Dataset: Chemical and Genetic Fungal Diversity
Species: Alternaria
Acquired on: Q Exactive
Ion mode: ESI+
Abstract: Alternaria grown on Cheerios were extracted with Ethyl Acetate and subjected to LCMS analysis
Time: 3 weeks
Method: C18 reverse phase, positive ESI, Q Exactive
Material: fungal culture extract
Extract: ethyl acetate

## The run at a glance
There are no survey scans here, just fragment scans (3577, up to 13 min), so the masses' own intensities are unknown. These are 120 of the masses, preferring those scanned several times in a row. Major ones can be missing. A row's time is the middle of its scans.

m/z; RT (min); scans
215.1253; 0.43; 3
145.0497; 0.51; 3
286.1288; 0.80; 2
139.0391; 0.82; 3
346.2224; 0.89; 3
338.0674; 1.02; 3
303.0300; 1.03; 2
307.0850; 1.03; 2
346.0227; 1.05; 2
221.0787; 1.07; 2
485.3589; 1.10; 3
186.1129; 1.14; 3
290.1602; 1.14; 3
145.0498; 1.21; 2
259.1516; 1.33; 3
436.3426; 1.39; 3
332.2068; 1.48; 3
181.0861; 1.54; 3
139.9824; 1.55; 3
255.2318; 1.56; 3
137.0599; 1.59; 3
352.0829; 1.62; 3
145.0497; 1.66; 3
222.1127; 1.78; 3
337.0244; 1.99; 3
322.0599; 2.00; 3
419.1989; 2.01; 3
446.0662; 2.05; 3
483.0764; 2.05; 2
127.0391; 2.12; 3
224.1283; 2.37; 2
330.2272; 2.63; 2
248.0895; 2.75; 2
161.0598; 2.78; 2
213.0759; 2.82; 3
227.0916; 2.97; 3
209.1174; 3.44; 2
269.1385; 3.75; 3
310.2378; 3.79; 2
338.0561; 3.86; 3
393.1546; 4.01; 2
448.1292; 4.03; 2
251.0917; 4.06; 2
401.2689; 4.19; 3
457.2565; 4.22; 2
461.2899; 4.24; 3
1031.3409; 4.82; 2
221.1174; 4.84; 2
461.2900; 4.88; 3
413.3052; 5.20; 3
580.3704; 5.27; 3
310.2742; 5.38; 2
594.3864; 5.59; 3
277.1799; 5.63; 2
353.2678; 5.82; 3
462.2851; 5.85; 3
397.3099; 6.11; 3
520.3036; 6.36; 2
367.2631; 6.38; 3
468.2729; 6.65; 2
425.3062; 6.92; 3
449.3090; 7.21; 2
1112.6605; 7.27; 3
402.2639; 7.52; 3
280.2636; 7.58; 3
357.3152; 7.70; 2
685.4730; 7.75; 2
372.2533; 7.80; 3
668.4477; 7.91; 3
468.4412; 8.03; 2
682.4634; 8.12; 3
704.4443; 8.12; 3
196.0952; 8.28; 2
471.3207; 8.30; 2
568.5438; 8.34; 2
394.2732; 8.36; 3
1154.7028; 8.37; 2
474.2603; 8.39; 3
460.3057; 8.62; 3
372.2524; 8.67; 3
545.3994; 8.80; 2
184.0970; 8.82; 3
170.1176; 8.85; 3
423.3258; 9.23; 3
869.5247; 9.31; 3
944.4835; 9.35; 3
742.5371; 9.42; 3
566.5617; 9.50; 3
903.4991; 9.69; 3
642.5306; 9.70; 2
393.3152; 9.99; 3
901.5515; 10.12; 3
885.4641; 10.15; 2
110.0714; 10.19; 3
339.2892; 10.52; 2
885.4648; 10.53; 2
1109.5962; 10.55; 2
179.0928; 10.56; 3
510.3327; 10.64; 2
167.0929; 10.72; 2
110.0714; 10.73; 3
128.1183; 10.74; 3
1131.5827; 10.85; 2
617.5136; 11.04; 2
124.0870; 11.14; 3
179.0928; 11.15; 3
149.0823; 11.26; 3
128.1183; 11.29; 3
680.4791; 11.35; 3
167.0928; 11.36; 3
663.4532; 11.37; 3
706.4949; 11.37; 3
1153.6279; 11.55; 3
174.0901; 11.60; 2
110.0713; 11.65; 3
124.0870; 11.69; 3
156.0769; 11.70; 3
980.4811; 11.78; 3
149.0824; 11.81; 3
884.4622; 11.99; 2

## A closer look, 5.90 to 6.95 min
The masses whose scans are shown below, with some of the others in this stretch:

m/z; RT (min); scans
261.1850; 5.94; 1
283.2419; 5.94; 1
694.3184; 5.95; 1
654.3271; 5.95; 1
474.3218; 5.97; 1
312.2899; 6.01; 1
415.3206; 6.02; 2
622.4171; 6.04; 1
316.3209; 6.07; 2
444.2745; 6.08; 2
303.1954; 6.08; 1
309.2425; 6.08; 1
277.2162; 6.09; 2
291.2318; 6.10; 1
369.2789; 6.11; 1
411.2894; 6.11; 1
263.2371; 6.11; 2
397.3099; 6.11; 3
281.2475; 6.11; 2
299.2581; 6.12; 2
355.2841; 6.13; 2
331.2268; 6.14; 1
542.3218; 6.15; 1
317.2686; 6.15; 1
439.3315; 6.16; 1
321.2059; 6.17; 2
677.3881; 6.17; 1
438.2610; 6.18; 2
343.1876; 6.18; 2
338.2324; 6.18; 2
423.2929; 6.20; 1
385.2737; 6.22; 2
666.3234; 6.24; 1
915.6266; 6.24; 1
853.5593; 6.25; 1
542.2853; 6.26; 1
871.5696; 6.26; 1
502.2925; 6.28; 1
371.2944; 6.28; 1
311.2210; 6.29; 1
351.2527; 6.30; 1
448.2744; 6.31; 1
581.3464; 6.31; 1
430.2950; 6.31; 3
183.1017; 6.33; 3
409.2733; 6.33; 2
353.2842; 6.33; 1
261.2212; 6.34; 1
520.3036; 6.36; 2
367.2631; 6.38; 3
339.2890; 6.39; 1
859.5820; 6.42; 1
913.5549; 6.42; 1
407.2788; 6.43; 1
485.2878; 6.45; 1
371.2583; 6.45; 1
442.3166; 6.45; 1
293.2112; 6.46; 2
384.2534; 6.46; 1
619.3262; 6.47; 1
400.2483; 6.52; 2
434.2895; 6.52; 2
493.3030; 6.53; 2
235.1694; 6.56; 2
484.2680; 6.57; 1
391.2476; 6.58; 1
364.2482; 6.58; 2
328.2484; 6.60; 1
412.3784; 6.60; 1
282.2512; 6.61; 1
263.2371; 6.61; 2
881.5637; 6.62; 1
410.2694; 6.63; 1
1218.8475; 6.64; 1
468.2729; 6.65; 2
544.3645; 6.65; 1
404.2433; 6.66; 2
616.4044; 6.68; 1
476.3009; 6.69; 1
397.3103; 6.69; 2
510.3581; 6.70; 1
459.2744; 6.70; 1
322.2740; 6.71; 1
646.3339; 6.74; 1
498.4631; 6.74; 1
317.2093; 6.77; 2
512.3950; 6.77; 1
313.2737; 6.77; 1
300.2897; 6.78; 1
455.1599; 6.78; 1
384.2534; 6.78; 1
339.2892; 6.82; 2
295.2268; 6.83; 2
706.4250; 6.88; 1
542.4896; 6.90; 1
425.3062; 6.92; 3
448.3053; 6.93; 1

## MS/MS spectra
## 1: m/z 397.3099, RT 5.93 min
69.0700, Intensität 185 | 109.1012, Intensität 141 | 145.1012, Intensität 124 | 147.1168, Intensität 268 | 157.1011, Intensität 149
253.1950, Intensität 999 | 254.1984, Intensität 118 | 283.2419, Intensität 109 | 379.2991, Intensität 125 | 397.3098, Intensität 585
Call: The ion is C27H41O2+. Estimated probability 1.00.
Assigned peaks:
69.0700 C5H9+
109.1012 C8H13+
145.1012 C11H13+
147.1168 C11H15+
157.1011 C12H13+
253.1950 C19H25+ (C8H16O2 lost)
283.2419 C21H31+ (C6H10O2 lost)
379.2991 C27H39O+ (H2O lost)
397.3098 C27H41O2+ precursor

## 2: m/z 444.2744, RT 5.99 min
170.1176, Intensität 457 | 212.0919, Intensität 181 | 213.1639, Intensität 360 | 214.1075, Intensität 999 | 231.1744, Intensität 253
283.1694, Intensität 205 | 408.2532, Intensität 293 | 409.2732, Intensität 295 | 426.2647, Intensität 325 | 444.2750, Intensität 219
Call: The ion is C26H38NO5+. Estimated probability 1.00.
Assigned peaks:
170.1176 C9H16NO2+
212.0919 C10H14NO4+
213.1639 C16H21+
214.1075 C10H16NO4+
231.1744 C16H23O+
283.1694 C19H23O2+ (C7H15NO3 lost)
408.2532 C26H34NO3+ (2 H2O lost)
426.2647 C26H36NO4+ (H2O lost)
444.2750 C26H38NO5+ precursor

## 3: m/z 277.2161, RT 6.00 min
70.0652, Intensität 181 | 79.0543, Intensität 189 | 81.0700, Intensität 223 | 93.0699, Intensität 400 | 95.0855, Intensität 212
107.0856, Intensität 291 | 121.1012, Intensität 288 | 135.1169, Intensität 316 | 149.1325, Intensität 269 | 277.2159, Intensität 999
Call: C18H30O3, seen as [M+H-H2O]+: FA 18:3;O.
Assigned peaks:
79.0543 C6H7+ (C12H22O2 lost)
81.0700 C6H9+ (C12H20O2 lost)
93.0699 C7H9+ (C11H20O2 lost)
95.0855 C7H11+ (C11H18O2 lost)
107.0856 C8H11+ (C10H18O2 lost)
121.1012 C9H13+ (C9H16O2 lost)
135.1169 C10H15+ (C8H14O2 lost)
149.1325 C11H17+ (C7H12O2 lost)
277.2159 C18H29O2+ precursor

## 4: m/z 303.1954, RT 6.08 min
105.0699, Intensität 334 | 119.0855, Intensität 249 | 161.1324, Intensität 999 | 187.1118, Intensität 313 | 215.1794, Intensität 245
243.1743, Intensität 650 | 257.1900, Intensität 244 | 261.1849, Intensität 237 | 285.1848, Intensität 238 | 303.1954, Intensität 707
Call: The ion is C19H27O3+. Estimated probability 1.00.
Assigned peaks:
105.0699 C8H9+ (C11H18O3 lost)
119.0855 C9H11+ (C10H16O3 lost)
161.1324 C12H17+ (C7H10O3 lost)
187.1118 C13H15O+ (C6H12O2 lost)
215.1794 C16H23+ (C3H4O3 lost)
243.1743 C17H23O+ (C2H4O2 lost)
257.1900 C18H25O+ (CH2O2 lost)
261.1849 C17H25O2+ (C2H2O lost)
285.1848 C19H25O2+ (H2O lost)
303.1954 C19H27O3+ precursor

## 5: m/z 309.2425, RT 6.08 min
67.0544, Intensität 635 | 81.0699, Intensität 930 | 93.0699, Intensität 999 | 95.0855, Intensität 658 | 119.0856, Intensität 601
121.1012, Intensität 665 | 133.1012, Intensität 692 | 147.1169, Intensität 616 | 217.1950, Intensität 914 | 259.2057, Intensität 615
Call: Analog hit: FA 20:3 | [M+H]+ | delta +1.9793 | +O -CH2. Likely C19H32O3, observed as [M+H]+. The link is tentative.
Assigned peaks:
67.0544 C5H7+
81.0699 C6H9+
93.0699 C7H9+
95.0855 C7H11+
119.0856 C9H11+ (C10H22O3 lost)
121.1012 C9H13+ (C10H20O3 lost)
133.1012 C10H13+ (C9H20O3 lost)
147.1169 C11H15+ (C8H18O3 lost)

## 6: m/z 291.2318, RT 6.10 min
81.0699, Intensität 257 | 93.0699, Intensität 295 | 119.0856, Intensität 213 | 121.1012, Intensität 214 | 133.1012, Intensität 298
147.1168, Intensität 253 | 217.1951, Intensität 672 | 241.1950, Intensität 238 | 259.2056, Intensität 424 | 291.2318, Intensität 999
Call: Comes out with scan 5, and together they fit one molecule, C19H32O3, as [M+H]+ there and [M+H-H2O]+ here. The ion is then C19H31O2+.
Assigned peaks:
81.0699 C6H9+
93.0699 C7H9+ (C12H22O2 lost)
119.0856 C9H11+ (C10H20O2 lost)
121.1012 C9H13+ (C10H18O2 lost)
133.1012 C10H13+ (C9H18O2 lost)
147.1168 C11H15+ (C8H16O2 lost)
217.1951 C16H25+ (C3H6O2 lost)
241.1950 C18H25+
259.2056 C18H27O+ (CH4O lost)
291.2318 C19H31O2+ precursor

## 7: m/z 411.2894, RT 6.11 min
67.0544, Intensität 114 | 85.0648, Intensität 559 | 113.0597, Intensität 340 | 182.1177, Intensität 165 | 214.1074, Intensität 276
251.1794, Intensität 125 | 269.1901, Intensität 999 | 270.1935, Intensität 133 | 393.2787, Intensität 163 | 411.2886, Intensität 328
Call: The ion is C27H39O3+. Estimated probability 1.00.
Assigned peaks:
67.0544 C5H7+
85.0648 C5H9O+
113.0597 C6H9O2+
251.1794 C19H23+ (C8H16O3 lost)
269.1901 C19H25O+ (C8H14O2 lost)
393.2787 C27H37O2+ (H2O lost)
411.2886 C27H39O3+ precursor

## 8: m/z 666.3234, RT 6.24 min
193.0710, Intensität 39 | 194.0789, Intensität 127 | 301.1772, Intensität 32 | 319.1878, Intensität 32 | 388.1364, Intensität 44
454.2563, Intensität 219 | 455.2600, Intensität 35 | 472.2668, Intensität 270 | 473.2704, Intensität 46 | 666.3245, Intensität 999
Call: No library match. Tentative formulas, best first: C35H49NNaO10+, score 0.21.

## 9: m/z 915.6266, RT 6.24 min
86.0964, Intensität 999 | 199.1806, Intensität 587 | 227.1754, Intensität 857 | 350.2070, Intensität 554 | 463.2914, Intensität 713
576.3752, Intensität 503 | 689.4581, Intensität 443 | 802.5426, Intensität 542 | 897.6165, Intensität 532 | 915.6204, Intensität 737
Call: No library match. No confident formula. Precursor loses H2O to 897.6165. By mass alone: 86.0964 C5H12N+.

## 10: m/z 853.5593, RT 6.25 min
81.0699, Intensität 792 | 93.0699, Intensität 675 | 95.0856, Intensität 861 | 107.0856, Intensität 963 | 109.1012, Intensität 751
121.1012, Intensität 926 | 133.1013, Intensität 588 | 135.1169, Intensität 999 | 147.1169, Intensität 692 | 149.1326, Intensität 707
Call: Best ion formula, uncertain: C54H77O8+. Another ion of the same compound would help confirm this. Estimated probability 0.81.
Assigned peaks:
81.0699 C6H9+
93.0699 C7H9+
95.0856 C7H11+
107.0856 C8H11+
109.1012 C8H13+
121.1012 C9H13+
133.1013 C10H13+
135.1169 C10H15+
147.1169 C11H15+
149.1326 C11H17+

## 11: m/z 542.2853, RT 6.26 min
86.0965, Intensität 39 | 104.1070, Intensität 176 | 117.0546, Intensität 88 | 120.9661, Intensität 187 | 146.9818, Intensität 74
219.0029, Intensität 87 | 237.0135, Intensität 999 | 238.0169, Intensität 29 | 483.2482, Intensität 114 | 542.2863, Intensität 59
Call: Best ion formula, uncertain: C25H46NNaO8P+. Estimated probability 0.51.
Assigned peaks:
104.1070 C5H14NO+
117.0546 C5H9O3+
146.9818 C2H5NaO4P+
219.0029 C5H9NaO6P+
237.0135 C5H11NaO7P+
483.2482 C23H41NaO7P+ (C2H5NO lost)
542.2863 C25H46NNaO8P+ precursor

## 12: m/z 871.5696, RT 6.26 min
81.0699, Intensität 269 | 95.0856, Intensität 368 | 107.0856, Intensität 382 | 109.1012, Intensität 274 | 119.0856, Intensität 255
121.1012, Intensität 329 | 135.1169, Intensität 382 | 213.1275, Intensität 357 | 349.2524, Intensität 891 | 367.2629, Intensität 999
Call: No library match. No confident formula. By mass alone: 135.1169 C10H15+, 121.1012 C9H13+, 119.0856 C9H11+, 109.1012 C8H13+, 107.0856 C8H11+, 95.0856 C7H11+, 81.0699 C6H9+.

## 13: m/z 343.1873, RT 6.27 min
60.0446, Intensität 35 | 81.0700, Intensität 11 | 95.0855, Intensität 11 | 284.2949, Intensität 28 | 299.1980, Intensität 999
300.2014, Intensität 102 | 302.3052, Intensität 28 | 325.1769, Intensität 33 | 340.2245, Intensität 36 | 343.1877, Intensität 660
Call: Ion C19H28NaO4+, likely [M+Na]+ of C19H28O4; structure open. Estimated probability 0.78.
Assigned peaks:
299.1980 C18H28NaO2+ (CO2 lost)
343.1877 C19H28NaO4+ precursor

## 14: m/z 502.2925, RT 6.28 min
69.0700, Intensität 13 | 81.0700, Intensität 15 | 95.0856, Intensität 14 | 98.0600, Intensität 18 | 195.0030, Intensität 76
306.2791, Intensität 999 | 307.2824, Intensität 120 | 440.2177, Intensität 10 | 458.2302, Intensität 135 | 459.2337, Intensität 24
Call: Best ion formula, uncertain: C25H45NO7P+. Estimated probability 0.64.
Assigned peaks:
306.2791 C20H36NO+ (C5H9O6P lost)
458.2302 C22H37NO7P+ (C3H8 lost)
Candidates for C25H46NO8P [M+H-H2O]+, with the chance of each:
CCCCCC=CCC=CCCCCCCCC(=O)NCCOP(=O)(O)OCC(O)COC(C)=O 0.31
not listed 0.69

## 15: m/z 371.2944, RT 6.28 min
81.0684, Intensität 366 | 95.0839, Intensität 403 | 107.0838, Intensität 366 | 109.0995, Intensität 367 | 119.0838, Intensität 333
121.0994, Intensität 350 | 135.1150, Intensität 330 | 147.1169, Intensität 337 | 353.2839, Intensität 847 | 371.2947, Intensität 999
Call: The ion is C25H39O2+. A better scan would help confirm this.

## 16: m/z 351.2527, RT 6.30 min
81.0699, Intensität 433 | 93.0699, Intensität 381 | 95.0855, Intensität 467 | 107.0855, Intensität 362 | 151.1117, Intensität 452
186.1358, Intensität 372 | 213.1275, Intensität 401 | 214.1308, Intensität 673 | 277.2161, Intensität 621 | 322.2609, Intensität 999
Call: The ion is C21H35O4+. Estimated probability 1.00.
Assigned peaks:
81.0699 C6H9+
93.0699 C7H9+
95.0855 C7H11+
107.0855 C8H11+
151.1117 C10H15O+
277.2161 C18H29O2+ (C3H6O2 lost)

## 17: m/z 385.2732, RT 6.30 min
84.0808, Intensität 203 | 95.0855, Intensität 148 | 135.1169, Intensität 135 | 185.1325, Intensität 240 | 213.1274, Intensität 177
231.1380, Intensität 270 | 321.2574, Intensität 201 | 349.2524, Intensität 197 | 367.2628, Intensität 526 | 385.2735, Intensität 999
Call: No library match. No confident formula. Precursor loses H2O to 367.2628, 2 H2O to 349.2524, CH2O2 + H2O to 321.2574. By mass alone: 135.1169 C10H15+, 95.0855 C7H11+, 84.0808 C5H10N+.

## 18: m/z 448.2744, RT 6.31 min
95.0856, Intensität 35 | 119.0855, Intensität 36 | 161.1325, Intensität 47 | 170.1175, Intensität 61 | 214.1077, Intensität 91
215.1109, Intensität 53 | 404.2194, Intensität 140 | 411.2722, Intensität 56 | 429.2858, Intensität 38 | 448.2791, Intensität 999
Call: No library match. No confident formula. By mass alone: 170.1175 C9H16NO2+, 161.1325 C12H17+, 119.0855 C9H11+, 95.0856 C7H11+.

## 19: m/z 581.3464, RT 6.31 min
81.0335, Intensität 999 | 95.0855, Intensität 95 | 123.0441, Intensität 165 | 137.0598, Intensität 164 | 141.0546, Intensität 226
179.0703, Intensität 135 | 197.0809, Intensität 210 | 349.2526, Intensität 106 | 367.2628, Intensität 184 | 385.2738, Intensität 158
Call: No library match. Tentative formulas, best first: C35H49O7+, score 0.69. Assuming C35H49O7+: fragments: 385.2738 C25H37O3+, 367.2628 C25H35O2+, 349.2526 C25H33O+, 197.0809 C10H13O4+, 179.0703 C10H11O3+, 141.0546 C7H9O3+, 137.0598 C8H9O2+, 123.0441 C7H7O2+, 95.0855 C7H11+, 81.0335 C5H5O+.

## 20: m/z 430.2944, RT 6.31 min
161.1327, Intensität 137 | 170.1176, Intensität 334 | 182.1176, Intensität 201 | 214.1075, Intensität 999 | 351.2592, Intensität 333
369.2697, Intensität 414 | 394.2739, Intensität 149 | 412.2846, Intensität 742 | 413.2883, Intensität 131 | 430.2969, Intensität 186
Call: Likely CCC(C)c1c(O)c(C(=O)C2C3C(C)CC(C)CC3C=CC2C2(C)OC2C)c(O)n1C (C26H39NO4, [M+H]+). Estimated probability 0.71.
Assigned peaks:
161.1327 C12H17+
170.1176 C9H16NO2+
182.1176 C10H16NO2+
214.1075 C10H16NO4+
394.2739 C26H36NO2+ (2 H2O lost)
412.2846 C26H38NO3+ (H2O lost)
430.2969 C26H40NO4+ precursor
Candidates for C26H39NO4 [M+H]+, with the chance of each:
CCC(C)c1c(O)c(C(=O)C2C3C(C)CC(C)CC3C=CC2C2(C)OC2C)c(O)n1C 0.71
C=C(C(C)O)C1C=CC2CC(C)CC(C)C2C1C(O)=C1C(=O)C(C(C)CC)N(C)C1=O 0.08
CC1=CC2CC(C)CC(C)C2C(C(=O)C2=C(O)C(C(C)C)N(C)C2=O)C1C1(C)OC1C 0.03
not listed 0.18

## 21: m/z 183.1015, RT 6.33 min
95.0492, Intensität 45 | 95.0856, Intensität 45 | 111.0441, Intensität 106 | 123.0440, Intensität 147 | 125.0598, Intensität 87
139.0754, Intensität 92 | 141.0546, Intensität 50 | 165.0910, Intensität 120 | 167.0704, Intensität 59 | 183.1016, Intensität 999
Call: Ion C10H15O3+, likely [M+H]+ of C10H14O3; structure open. Estimated probability 0.86.
Assigned peaks:
95.0492 C6H7O+ (C4H8O2 lost)
95.0856 C7H11+ (C3H4O3 lost)
111.0441 C6H7O2+ (C4H8O lost)
123.0440 C7H7O2+ (C3H8O lost)
125.0598 C7H9O2+ (C3H6O lost)
139.0754 C8H11O2+ (C2H4O lost)
141.0546 C7H9O3+ (C3H6 lost)
165.0910 C10H13O2+ (H2O lost)
167.0704 C9H11O3+ (CH4 lost)
183.1016 C10H15O3+ precursor

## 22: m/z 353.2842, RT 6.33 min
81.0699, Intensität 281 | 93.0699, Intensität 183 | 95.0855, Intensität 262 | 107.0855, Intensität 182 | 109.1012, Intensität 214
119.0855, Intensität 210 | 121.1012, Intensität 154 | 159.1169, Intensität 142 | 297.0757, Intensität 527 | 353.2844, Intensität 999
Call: The ion is C25H37O+. Another ion of the same compound would help confirm this. Estimated probability 0.93.
Assigned peaks:
81.0699 C6H9+
93.0699 C7H9+
95.0855 C7H11+
107.0855 C8H11+
109.1012 C8H13+
119.0855 C9H11+
121.1012 C9H13+
159.1169 C12H15+ (C13H22O lost)
353.2844 C25H37O+ precursor

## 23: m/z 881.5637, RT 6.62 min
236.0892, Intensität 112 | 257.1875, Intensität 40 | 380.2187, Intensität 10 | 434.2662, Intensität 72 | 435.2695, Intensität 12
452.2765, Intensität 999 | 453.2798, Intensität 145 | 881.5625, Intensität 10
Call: [2M+Na]+ of C26H39NO4; a weak lead is Antibiotic PF 1052, CCC(C)C1C(=O)C(=C(O)C2C3C(C)CC(C)CC3C=CC2C2(C)OC2C)C(=O)N1C or something close to it. Another ion of the same compound would help confirm this. Estimated probability 0.52.
Assigned peaks:
236.0892 C10H15NNaO4+
434.2662 C26H37NNaO3+
452.2765 C26H39NNaO4+
881.5625 C52H78N2NaO8+ precursor

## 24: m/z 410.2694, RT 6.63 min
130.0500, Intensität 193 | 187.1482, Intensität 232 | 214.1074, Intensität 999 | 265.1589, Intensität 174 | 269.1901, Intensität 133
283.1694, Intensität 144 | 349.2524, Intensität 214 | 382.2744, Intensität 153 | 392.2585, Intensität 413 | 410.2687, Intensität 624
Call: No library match. No confident formula. Precursor loses H2O to 392.2585, CO to 382.2744. By mass alone: 130.0500 C5H8NO3+.

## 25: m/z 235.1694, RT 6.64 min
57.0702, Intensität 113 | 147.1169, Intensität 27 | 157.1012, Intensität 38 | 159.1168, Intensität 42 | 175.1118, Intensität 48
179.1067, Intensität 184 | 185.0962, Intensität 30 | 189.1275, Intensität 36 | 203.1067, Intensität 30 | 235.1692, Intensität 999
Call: Ion C15H23O2+, likely [M+H]+ of C15H22O2; structure open. Estimated probability 0.85.
Assigned peaks:
57.0702 C4H9+ (C11H14O2 lost)
147.1169 C11H15+ (C4H8O2 lost)
157.1012 C12H13+
159.1168 C12H15+ (C3H8O2 lost)
175.1118 C12H15O+ (C3H8O lost)
179.1067 C11H15O2+ (C4H8 lost)
189.1275 C13H17O+ (C2H6O lost)
235.1692 C15H23O2+ precursor
Candidates for C15H22O2 [M+H]+, with the chance of each:
3,5-Ditert-butyl-4-hydroxybenzaldehyde, CC(C)(C)c1cc(C=O)cc(C(C)(C)C)c1O 0.44
3,5-Di-tert-butylsalicylaldehyde, CC(C)(C)c1cc(C=O)c(O)c(C(C)(C)C)c1 0.06
2,6-ditert-butyl-4-hydroxybenzaldehyde, CC(C)(C)c1cc(O)cc(C(C)(C)C)c1C=O 0.05
2-(2,6-ditert-butylpyran-4-ylidene)acetaldehyde, CC(C)(C)C1=CC(=CC=O)C=C(C(C)(C)C)O1 0.03
not listed 0.42

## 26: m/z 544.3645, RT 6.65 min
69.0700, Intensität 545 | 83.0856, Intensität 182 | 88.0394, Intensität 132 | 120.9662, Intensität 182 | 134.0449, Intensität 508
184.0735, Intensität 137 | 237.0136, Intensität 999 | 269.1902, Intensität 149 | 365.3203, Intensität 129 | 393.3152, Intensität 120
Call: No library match. No confident formula. By mass alone: 88.0394 C3H6NO2+, 83.0856 C6H11+, 69.0700 C5H9+.

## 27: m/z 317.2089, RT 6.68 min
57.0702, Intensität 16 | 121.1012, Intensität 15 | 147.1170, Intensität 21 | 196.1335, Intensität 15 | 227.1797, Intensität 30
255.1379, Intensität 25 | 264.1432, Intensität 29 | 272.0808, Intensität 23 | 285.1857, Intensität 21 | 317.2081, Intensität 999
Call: Ion C18H30NaO3+, likely [M+Na]+ of C18H30O3; structure open. Estimated probability 0.78.
Assigned peaks:
57.0702 C4H9+
121.1012 C9H13+ (C9H17NaO3 lost)
147.1170 C11H15+ (C7H15NaO3 lost)
227.1797 C17H23+
317.2081 C18H30NaO3+ precursor

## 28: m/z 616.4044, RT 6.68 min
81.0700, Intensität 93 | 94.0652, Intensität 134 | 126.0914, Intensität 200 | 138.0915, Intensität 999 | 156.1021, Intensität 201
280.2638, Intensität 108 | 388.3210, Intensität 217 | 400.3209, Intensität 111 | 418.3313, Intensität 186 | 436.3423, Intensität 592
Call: Ion C32H58NO10+, likely [M+H]+ of C32H57NO10; structure open. Estimated probability 0.89.
Assigned peaks:
81.0700 C6H9+
94.0652 C6H8N+
126.0914 C7H12NO+
138.0915 C8H12NO+
156.1021 C8H14NO2+
280.2638 C18H34NO+
388.3210 C25H42NO2+
418.3313 C26H44NO3+ (C6H14O7 lost)
436.3423 C26H46NO4+ (C6H12O6 lost)

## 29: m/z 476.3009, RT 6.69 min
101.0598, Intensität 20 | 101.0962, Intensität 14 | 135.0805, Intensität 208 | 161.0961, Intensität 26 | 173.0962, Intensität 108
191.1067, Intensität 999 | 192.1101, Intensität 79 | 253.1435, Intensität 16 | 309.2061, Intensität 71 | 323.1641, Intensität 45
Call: Likely CCCCOCCOCC(O)COc1ccc(C(C)(C)c2ccc(OCC3CO3)cc2)cc1 (C27H38O6, [M+NH4]+). Estimated probability 0.78. Likely class: Benzene and substituted derivatives.
Assigned peaks:
135.0805 C9H11O+
173.0962 C12H13O+
191.1067 C12H15O2+
309.2061 C18H29O4+ (C9H13NO2 lost)
Candidates for C27H38O6 [M+NH4]+, with the chance of each:
CCCCOCCOCC(O)COc1ccc(C(C)(C)c2ccc(OCC3CO3)cc2)cc1 0.78
not listed 0.22

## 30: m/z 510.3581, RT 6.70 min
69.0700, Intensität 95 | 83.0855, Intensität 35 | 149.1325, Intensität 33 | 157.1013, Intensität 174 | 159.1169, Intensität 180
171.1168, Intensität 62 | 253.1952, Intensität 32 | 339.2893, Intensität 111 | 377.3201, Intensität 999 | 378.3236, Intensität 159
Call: Best ion formula, uncertain: C32H48NO4+. Estimated probability 0.88.
Assigned peaks:
69.0700 C5H9+
157.1013 C12H13+
159.1169 C12H15+
171.1168 C13H15+
339.2893 C21H39O3+ (C11H9NO lost)
377.3201 C28H41+ (C4H7NO4 lost)

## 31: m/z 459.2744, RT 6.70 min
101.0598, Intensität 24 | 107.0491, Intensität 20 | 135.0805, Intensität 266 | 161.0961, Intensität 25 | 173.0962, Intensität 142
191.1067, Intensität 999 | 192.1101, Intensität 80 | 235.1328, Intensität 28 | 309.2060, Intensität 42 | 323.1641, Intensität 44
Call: Appears at about the same time as scan 29, and together they fit one molecule, C27H38O6, as [M+NH4]+ there and [M+H]+ here. Likely CCCCOCCOCC(O)COc1ccc(C(C)(C)c2ccc(OCC3CO3)cc2)cc1 (C27H38O6, [M+H]+). Estimated probability 0.71.
Assigned peaks:
135.0805 C9H11O+
173.0962 C12H13O+
191.1067 C12H15O2+
309.2060 C18H29O4+ (C9H10O2 lost)
Candidates for C27H38O6 [M+H]+, with the chance of each:
CCCCOCCOCC(O)COc1ccc(C(C)(C)c2ccc(OCC3CO3)cc2)cc1 0.71
not listed 0.29

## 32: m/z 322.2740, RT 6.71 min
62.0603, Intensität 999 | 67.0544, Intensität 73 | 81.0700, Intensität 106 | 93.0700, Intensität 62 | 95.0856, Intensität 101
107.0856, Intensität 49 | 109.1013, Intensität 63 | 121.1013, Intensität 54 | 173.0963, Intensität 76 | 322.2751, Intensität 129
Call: Tentatively the lipid NAE 18:3 (C20H35NO2, [M+H]+). Estimated probability 0.97.
Assigned peaks:
62.0603 C2H8NO+
67.0544 C5H7+
81.0700 C6H9+
93.0700 C7H9+
95.0856 C7H11+
107.0856 C8H11+
109.1013 C8H13+
121.1013 C9H13+
173.0963 C12H13O+
322.2751 C20H36NO2+ precursor

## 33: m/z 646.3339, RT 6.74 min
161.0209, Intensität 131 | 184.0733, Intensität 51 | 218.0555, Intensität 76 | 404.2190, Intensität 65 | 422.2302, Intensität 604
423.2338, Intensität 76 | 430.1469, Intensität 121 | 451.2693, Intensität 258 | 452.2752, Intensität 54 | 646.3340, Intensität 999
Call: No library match. Tentative formulas, best first: C33H48N3O10+, score 0.39.

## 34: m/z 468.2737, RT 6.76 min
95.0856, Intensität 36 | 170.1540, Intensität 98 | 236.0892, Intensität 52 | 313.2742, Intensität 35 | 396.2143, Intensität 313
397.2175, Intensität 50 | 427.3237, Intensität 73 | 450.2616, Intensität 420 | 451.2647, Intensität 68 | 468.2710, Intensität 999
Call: Best ion formula, uncertain: C26H39NNaO5+. A better scan would help confirm this. Estimated probability 0.73.
Assigned peaks:
95.0856 C7H11+
170.1540 C10H20NO+
236.0892 C10H15NNaO4+
396.2143 C22H31NNaO4+ (C4H8O lost)
450.2616 C26H37NNaO4+ (H2O lost)
468.2710 C26H39NNaO5+ precursor

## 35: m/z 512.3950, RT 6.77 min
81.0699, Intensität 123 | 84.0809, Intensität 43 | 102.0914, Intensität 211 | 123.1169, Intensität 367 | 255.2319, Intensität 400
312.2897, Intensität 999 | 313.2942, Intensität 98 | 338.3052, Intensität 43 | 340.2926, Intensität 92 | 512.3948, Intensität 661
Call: Ion C29H54NO6+, likely [M+H]+ of C29H53NO6; structure open. Estimated probability 0.76.
Assigned peaks:
81.0699 C6H9+
84.0809 C5H10N+
102.0914 C5H12NO+
123.1169 C9H15+
255.2319 C16H31O2+
312.2897 C19H38NO2+
338.3052 C21H40NO2+ (C8H14O4 lost)
512.3948 C29H54NO6+ precursor
Candidates for C29H53NO6 [M+H]+, with the chance of each:
CCCCCCCCCCCCCC(=O)OCCN1C(C)(C)CC(OC(=O)CCC(=O)O)CC1(C)C (in silico) 0.17
not listed 0.83

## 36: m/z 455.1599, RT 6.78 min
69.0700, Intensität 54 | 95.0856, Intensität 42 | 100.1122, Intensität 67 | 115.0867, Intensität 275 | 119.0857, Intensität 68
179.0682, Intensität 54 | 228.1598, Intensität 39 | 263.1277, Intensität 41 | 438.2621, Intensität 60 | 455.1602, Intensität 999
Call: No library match. Tentative formulas, best first: C27H23N2O5+, score 0.30. By mass alone: 119.0857 C9H11+, 115.0867 C5H11N2O+, 100.1122 C6H14N+, 95.0856 C7H11+, 69.0700 C5H9+.

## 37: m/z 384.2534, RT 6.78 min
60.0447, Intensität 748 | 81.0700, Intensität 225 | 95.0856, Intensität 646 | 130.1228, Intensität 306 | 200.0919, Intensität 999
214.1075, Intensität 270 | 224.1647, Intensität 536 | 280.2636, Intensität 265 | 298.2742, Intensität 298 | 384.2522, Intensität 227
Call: Best ion formula, uncertain: C24H34NO3+. Estimated probability 0.76.
Assigned peaks:
60.0447 C2H6NO+
81.0700 C6H9+
95.0856 C7H11+
130.1228 C7H16NO+
224.1647 C13H22NO2+ (C11H12O lost)
384.2522 C24H34NO3+ precursor

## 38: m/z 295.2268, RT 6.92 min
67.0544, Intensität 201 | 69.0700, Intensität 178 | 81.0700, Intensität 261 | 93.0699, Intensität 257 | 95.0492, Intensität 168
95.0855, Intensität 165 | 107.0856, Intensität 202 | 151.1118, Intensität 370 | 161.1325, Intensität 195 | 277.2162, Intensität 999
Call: This mass peaks at the same time as that of scan 27, and together they fit one molecule, C18H30O3, as [M+Na]+ there and [M+H]+ here. Tentatively the lipid FA 18:3;O (C18H30O3, [M+H]+). Estimated probability 0.56.
Assigned peaks:
67.0544 C5H7+
69.0700 C5H9+
81.0700 C6H9+
93.0699 C7H9+
95.0492 C6H7O+
95.0855 C7H11+
107.0856 C8H11+ (C10H20O3 lost)
151.1118 C10H15O+ (C8H16O2 lost)
161.1325 C12H17+ (C6H14O3 lost)
277.2162 C18H29O2+ (H2O lost)

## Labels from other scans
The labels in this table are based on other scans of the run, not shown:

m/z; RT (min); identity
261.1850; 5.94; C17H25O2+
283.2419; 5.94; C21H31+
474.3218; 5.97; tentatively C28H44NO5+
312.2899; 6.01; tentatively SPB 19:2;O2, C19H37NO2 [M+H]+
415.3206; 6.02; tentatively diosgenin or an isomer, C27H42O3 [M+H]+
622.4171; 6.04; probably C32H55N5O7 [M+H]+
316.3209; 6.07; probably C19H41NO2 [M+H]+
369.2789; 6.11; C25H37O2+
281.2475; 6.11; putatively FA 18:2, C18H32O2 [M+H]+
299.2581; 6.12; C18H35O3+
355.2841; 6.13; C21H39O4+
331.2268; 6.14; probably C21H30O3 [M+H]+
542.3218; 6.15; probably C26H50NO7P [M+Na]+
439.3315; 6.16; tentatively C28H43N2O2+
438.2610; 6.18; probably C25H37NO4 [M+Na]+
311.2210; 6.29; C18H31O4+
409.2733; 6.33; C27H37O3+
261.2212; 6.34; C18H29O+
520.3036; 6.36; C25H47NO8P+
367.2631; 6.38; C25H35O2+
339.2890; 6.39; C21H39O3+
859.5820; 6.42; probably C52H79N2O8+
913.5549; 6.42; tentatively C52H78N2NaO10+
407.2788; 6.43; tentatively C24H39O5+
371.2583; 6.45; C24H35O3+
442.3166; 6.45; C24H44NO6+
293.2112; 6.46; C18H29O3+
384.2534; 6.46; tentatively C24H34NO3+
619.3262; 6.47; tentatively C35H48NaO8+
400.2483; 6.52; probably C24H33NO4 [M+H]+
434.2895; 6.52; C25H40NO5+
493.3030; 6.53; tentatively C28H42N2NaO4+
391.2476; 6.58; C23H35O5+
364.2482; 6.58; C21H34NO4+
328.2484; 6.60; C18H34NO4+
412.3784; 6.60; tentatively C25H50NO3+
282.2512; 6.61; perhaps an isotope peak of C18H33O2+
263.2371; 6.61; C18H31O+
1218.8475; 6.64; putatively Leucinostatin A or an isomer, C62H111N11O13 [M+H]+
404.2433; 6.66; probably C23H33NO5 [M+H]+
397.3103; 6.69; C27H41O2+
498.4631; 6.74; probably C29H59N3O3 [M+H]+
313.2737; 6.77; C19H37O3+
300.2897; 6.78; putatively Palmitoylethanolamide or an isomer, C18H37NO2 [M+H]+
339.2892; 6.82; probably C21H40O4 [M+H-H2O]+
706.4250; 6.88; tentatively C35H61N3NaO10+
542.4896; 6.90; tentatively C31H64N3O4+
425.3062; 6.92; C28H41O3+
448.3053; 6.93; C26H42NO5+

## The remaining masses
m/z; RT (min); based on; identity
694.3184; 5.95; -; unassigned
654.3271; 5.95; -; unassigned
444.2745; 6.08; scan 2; C26H38NO5+
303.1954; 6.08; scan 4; C19H27O3+
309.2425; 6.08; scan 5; probably C19H32O3 [M+H]+
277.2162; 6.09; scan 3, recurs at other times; putatively FA 18:3;O, C18H30O3 [M+H-H2O]+ (perhaps background, or a peak's tail)
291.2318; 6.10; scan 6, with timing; probably [M+H-H2O]+ of the molecule that gives 309.2425 (C19H32O3)
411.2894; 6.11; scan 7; C27H39O3+
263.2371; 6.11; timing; probably [M+H-H2O]+ of the molecule that gives 281.2475 (putatively FA 18:2)
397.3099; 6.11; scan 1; C27H41O2+
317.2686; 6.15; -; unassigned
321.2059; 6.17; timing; probably [M+H]+ of the molecule that gives 343.1876 (C19H28O4)
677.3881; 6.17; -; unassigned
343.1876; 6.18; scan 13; probably C19H28O4 [M+Na]+
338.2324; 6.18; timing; probably [M+NH4]+ of the molecule that gives 343.1876 (C19H28O4)
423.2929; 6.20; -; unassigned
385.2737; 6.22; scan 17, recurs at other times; unassigned (perhaps background, or a peak's tail)
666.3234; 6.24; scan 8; unassigned
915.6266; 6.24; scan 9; unassigned
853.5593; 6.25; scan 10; tentatively C54H77O8+
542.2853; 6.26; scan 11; tentatively C25H46NNaO8P+
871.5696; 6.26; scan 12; unassigned
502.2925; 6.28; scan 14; tentatively C25H45NO7P+
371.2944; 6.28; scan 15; probably C25H39O2+
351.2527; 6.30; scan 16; C21H35O4+
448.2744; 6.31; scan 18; unassigned
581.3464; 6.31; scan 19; unassigned
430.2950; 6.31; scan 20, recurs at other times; likely CCC(C)c1c(O)c(C(=O)C2C3C(C)CC(C)CC3C=CC2C2(C)OC2C)c(O)n1C, C26H39NO4 [M+H]+ (perhaps background, or a peak's tail)
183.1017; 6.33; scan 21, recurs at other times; probably C10H14O3 [M+H]+ (perhaps background, or a peak's tail)
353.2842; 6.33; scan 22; probably C25H37O+
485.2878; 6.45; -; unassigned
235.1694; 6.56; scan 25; probably C15H22O2 [M+H]+
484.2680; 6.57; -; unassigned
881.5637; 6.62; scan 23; tentatively Antibiotic PF 1052 or an isomer, C26H39NO4 [2M+Na]+
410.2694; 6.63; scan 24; unassigned
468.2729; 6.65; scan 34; tentatively C26H39NNaO5+
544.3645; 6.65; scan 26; unassigned
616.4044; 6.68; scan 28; probably C32H57NO10 [M+H]+
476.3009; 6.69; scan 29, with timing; probably [M+NH4]+ of the molecule that gives 459.2744 (C27H38O6), usually a lab contaminant
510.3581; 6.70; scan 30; tentatively C32H48NO4+
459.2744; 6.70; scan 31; likely CCCCOCCOCC(O)COc1ccc(C(C)(C)c2ccc(OCC3CO3)cc2)cc1, C27H38O6 [M+H]+, usually a lab contaminant
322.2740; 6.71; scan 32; tentatively NAE 18:3, C20H35NO2 [M+H]+
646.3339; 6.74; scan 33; unassigned
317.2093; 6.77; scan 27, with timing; probably [M+Na]+ of the molecule that gives 295.2268 (tentatively FA 18:3;O)
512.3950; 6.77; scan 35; probably C29H53NO6 [M+H]+
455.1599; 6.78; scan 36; unassigned
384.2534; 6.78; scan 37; tentatively C24H34NO3+
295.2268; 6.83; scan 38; tentatively FA 18:3;O, C18H30O3 [M+H]+

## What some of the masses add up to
- At 6.08 min, 2 masses probably come from one molecule, C19H32O3: 309.2425 [M+H]+ and 291.2318 [M+H-H2O]+.
- At 6.11 min, 2 masses probably come from one molecule, putatively FA 18:2 (C18H32O2): 281.2475 [M+H]+ and 263.2371 [M+H-H2O]+.
- At 6.18 min, 3 masses probably come from one molecule, C19H28O4: 343.1876 [M+Na]+, 321.2059 [M+H]+ and 338.2324 [M+NH4]+.
- At 6.70 min, 2 masses probably come from one molecule, likely CCCCOCCOCC(O)COc1ccc(C(C)(C)c2ccc(OCC3CO3)cc2)cc1 (C27H38O6), usually a lab contaminant: 459.2744 [M+H]+ and 476.3009 [M+NH4]+.
- At 6.83 min, 2 masses probably come from one molecule, tentatively FA 18:3;O (C18H30O3): 295.2268 [M+H]+ and 317.2093 [M+Na]+.